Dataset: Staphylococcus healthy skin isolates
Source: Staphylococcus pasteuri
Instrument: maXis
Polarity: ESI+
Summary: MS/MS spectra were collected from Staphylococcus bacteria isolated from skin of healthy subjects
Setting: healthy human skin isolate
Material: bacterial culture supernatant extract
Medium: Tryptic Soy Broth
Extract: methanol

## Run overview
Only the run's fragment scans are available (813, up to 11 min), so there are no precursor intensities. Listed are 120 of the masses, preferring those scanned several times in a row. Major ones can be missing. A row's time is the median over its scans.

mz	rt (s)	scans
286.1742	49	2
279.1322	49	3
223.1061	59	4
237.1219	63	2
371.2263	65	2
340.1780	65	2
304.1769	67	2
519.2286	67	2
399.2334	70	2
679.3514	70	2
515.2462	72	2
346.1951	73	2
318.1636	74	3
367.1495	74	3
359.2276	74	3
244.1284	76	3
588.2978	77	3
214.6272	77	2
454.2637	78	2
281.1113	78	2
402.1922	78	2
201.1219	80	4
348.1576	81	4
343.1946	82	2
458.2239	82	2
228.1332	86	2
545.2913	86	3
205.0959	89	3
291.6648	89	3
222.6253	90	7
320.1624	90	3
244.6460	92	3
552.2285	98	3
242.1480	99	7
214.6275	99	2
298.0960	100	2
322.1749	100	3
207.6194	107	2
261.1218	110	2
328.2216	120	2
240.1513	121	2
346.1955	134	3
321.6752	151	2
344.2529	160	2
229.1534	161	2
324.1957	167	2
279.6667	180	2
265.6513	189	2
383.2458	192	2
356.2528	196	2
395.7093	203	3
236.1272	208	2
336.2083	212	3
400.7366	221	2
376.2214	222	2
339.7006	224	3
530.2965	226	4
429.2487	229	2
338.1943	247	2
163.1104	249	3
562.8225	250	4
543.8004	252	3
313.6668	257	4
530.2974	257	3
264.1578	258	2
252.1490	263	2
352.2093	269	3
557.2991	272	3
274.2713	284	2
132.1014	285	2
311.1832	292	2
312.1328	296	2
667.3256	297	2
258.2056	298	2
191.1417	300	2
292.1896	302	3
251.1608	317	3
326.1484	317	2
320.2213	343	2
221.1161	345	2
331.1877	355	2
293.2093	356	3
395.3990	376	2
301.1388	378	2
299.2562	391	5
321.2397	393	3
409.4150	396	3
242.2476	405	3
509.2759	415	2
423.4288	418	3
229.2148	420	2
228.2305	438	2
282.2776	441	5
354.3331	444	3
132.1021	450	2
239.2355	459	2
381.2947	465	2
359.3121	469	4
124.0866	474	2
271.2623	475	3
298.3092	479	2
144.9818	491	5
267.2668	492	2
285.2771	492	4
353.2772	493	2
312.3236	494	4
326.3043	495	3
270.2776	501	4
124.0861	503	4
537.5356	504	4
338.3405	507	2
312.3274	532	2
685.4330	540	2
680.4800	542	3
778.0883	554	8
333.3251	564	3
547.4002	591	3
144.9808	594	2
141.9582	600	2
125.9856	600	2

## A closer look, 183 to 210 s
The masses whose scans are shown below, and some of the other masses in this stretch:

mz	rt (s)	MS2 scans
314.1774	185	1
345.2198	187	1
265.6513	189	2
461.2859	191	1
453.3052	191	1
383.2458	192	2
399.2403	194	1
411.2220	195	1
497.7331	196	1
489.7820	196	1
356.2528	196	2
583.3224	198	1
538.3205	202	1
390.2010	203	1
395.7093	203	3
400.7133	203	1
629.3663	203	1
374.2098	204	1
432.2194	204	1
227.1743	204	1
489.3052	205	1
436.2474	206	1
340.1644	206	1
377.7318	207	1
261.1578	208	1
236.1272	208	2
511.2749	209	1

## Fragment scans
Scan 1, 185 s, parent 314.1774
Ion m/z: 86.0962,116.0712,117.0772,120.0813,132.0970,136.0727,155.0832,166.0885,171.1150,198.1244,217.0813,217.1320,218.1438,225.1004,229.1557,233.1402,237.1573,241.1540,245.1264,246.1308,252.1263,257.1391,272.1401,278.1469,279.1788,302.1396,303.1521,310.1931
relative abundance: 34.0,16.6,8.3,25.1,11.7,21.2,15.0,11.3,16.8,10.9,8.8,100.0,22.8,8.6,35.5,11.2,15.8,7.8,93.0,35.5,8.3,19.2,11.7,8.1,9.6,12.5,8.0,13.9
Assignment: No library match. No confident formula. Low-mass fragments fit 116.0712 C5H10NO2+, 86.0962 C5H12N+. Often a marker: 86.0962 (leucine or isoleucine immonium); isomers are possible.

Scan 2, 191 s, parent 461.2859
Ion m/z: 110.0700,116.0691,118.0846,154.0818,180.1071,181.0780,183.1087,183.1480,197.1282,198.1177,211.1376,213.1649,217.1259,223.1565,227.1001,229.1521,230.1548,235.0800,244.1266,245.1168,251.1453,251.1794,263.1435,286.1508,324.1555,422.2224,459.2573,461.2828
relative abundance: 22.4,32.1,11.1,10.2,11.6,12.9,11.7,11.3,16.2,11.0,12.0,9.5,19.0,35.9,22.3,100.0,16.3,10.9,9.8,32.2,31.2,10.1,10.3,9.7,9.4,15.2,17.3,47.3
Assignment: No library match. No confident formula. Low-mass fragments fit 118.0846 C5H12NO2+, 116.0691 C5H10NO2+.

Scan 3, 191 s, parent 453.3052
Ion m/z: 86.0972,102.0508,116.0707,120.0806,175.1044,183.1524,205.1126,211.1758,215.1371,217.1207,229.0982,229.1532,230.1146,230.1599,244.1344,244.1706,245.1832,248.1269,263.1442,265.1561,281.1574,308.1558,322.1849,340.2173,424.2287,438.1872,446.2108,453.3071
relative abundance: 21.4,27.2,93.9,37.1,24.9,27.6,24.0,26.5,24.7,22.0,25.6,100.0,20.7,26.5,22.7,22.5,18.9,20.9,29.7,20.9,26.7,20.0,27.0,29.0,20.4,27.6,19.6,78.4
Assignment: Ion formula probably C23H41N4O5+. This scan alone may not settle the call. Confidence 0.77.

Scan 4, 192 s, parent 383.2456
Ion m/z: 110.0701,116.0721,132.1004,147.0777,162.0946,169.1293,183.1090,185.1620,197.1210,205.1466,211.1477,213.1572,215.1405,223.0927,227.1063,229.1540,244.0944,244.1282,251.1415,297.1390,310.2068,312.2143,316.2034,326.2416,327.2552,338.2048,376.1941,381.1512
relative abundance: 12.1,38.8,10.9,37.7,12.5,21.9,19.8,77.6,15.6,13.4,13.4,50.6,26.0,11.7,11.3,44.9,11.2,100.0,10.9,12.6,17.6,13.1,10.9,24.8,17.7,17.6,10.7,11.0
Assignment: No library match. No confident formula. Low-mass fragments fit 116.0721 C5H10NO2+.

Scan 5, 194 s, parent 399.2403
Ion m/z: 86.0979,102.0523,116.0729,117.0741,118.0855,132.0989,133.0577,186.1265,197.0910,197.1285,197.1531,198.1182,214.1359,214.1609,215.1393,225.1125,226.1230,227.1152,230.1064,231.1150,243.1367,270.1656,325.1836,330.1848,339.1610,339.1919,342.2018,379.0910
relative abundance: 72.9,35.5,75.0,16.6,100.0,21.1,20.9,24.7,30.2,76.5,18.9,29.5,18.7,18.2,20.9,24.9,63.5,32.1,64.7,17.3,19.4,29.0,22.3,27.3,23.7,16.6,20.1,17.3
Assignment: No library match. No confident formula. Low-mass fragments fit 118.0855 C5H12NO2+, 86.0979 C5H12N+. Often a marker: 86.0979 (leucine or isoleucine immonium); isomers are possible.

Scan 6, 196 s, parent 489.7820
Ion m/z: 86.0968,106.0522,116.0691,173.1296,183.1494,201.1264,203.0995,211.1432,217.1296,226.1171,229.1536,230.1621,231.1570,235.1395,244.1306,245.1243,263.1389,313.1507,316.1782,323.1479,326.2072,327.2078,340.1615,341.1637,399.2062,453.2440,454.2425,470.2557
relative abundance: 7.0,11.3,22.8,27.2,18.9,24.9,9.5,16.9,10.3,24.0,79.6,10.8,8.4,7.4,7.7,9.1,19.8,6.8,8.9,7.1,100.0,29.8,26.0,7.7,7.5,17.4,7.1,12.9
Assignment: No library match. No confident formula. Low-mass fragments fit 116.0691 C5H10NO2+, 86.0968 C5H12N+.

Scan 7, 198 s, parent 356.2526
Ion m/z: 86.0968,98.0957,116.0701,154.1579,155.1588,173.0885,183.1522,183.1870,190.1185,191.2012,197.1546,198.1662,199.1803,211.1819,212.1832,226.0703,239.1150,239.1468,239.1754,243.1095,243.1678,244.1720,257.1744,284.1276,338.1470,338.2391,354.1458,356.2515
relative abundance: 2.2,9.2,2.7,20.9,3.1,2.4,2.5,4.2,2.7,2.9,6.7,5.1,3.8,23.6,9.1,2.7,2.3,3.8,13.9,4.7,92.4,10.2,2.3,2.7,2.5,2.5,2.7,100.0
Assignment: Likely formula C18H33N3O4 ([M+H]+, ion C18H34N3O4+). Confidence 0.73. Class: Carboxylic acids and derivatives. This scan alone may not settle the call.

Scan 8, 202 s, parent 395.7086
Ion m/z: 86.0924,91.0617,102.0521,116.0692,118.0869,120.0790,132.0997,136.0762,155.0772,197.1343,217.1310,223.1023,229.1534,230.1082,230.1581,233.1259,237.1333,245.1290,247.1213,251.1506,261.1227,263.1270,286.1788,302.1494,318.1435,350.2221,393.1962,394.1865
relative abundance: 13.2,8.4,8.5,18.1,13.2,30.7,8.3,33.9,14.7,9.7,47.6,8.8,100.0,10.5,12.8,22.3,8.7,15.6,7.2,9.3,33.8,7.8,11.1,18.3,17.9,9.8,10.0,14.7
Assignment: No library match. No confident formula. Low-mass fragments fit 118.0869 C5H12NO2+, 116.0692 C5H10NO2+.

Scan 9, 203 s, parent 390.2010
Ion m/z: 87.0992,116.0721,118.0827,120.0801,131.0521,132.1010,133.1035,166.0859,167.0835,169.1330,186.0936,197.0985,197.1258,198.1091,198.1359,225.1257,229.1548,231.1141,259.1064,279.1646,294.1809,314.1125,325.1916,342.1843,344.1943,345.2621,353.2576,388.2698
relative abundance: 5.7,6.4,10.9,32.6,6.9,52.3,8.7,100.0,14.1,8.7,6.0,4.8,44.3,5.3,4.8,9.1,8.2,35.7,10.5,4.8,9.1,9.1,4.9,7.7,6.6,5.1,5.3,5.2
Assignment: Ion formula probably C20H28N3O5+. Confidence 0.59. Class: Carboxylic acids and derivatives.

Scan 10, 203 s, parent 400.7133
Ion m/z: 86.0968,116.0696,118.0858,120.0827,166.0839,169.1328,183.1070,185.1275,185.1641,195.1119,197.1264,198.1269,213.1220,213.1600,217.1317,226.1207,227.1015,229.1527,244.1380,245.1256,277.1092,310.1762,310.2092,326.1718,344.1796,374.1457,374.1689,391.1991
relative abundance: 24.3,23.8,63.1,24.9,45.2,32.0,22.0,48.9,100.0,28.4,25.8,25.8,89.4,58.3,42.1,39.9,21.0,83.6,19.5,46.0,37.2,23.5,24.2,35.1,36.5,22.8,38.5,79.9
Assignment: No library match. No confident formula. Low-mass fragments fit 118.0858 C5H12NO2+, 116.0696 C5H10NO2+, 86.0968 C5H12N+. Often a marker: 86.0968 (leucine or isoleucine immonium); isomers are possible.

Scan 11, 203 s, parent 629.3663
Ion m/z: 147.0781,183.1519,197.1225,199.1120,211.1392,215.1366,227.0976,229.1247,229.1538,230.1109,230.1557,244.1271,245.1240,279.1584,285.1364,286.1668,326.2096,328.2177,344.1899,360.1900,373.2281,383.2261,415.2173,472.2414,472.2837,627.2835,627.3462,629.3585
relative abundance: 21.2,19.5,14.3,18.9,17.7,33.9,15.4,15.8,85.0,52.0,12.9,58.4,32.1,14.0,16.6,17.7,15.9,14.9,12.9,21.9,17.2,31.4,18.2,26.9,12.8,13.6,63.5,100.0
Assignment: Likely formula C32H48N6O7 ([M+H]+, ion C32H49N6O7+). Confidence 0.85. Class: Polypeptides. This scan alone may not settle the call.
Chance of each structure for C32H48N6O7 [M+H]+:
CCC(C)C(NC(=O)C1CCCN1C(=O)C(Cc1ccccc1)NC(=O)C1CCCN1C(=O)CN)C(=O)NC(C(=O)O)C(C)C, p=27%
CC(C)CC(NC(=O)C1CCCN1C(=O)C(Cc1ccccc1)NC(=O)C1CCCN1C(=O)CN)C(=O)NC(C(=O)O)C(C)C (in silico), p=3%
none of these, p=70%

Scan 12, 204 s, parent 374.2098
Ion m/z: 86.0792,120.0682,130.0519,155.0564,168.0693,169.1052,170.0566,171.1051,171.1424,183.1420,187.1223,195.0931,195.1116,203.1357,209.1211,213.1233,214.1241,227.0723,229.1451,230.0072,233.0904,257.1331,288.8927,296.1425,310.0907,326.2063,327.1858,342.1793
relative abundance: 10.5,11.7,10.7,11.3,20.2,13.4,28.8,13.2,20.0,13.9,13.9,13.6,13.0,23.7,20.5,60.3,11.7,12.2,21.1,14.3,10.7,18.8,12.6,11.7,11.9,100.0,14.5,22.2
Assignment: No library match. No confident formula. Neutral losses: CH4S to 326.2063.

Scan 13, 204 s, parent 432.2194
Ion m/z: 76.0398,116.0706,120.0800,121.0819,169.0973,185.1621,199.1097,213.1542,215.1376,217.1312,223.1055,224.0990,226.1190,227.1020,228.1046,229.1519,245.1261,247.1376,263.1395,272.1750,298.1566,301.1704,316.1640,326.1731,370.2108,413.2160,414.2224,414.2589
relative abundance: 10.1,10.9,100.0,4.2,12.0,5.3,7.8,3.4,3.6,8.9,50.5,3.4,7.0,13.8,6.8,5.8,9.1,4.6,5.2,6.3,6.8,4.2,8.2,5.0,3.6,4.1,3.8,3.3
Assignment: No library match. No confident formula. Low-mass fragments fit 116.0706 C5H10NO2+, 76.0398 C2H6NO2+.

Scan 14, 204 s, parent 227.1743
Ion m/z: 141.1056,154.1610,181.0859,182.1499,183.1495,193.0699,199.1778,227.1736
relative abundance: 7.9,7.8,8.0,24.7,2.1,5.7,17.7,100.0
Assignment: The ion is C12H23N2O2+. This scan alone may not settle the call.

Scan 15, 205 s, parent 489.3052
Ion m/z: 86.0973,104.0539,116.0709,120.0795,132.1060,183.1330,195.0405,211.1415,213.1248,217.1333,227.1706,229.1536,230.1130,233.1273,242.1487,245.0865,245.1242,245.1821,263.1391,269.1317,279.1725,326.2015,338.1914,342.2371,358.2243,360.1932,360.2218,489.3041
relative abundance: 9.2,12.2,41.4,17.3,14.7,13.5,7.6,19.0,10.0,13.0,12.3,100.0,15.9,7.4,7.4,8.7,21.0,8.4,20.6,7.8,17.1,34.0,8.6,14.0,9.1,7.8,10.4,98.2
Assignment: Ion formula probably C26H41N4O5+. This scan alone may not settle the call. Confidence 0.89.

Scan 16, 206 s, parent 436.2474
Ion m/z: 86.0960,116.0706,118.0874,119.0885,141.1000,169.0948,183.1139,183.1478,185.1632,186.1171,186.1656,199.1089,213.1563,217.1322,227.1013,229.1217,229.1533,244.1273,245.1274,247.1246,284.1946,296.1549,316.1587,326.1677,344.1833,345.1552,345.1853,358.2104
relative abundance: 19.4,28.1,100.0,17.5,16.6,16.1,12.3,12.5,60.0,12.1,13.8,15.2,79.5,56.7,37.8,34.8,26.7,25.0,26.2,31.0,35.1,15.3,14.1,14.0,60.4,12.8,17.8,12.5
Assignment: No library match. No confident formula. Low-mass fragments fit 118.0874 C5H12NO2+, 116.0706 C5H10NO2+, 86.0960 C5H12N+. Often a marker: 86.0960 (leucine or isoleucine immonium); isomers are possible.

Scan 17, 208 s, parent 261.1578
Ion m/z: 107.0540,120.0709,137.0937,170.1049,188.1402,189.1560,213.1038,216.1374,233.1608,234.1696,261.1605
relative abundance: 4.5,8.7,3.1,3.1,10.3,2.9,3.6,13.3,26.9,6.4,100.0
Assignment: Ion formula probably C15H21N2O2+.

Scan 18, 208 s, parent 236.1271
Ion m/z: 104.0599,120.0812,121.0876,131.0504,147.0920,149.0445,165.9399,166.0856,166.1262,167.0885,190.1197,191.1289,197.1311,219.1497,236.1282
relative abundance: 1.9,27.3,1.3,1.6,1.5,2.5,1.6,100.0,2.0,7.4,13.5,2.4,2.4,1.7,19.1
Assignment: Ion formula probably C13H18NO3+. Confidence 0.81. Class: Carboxylic acids and derivatives.
Chance of each structure for C13H17NO3 [M+H]+:
2-(2-methylpropanoylamino)-3-phenylpropanoic acid, CC(C)C(=O)NC(Cc1ccccc1)C(=O)O, p=29%
Phe-C4:0, CCCC(=O)NC(Cc1ccccc1)C(=O)O, p=16%
none of these, p=55%

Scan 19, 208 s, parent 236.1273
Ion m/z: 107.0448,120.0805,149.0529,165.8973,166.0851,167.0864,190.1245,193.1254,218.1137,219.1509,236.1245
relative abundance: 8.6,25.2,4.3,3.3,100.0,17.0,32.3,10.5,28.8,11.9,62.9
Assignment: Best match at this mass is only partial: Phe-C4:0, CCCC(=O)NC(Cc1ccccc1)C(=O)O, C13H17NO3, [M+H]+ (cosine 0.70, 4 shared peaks). Formula candidates: C13H18NO3+, score 0.91. The first would be C13H17NO3 as [M+H]+.

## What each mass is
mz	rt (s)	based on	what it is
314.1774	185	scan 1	unknown
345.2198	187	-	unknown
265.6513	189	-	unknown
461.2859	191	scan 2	unknown
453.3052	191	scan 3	tentatively C23H41N4O5+
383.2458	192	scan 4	unknown
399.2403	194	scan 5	unknown
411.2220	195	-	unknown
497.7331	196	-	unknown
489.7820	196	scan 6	unknown
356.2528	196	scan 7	probably C18H33N3O4 [M+H]+
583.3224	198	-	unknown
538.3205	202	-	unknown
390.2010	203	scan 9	tentatively C20H28N3O5+
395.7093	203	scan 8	unknown
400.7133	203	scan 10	unknown
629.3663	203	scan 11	probably C32H48N6O7 [M+H]+
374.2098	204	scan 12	unknown
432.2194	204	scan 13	unknown
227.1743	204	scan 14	probably C12H23N2O2+
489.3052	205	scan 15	tentatively C26H41N4O5+
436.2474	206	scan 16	unknown
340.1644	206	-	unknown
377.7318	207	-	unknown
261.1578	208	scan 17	tentatively C15H21N2O2+
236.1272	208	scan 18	tentatively C13H18NO3+
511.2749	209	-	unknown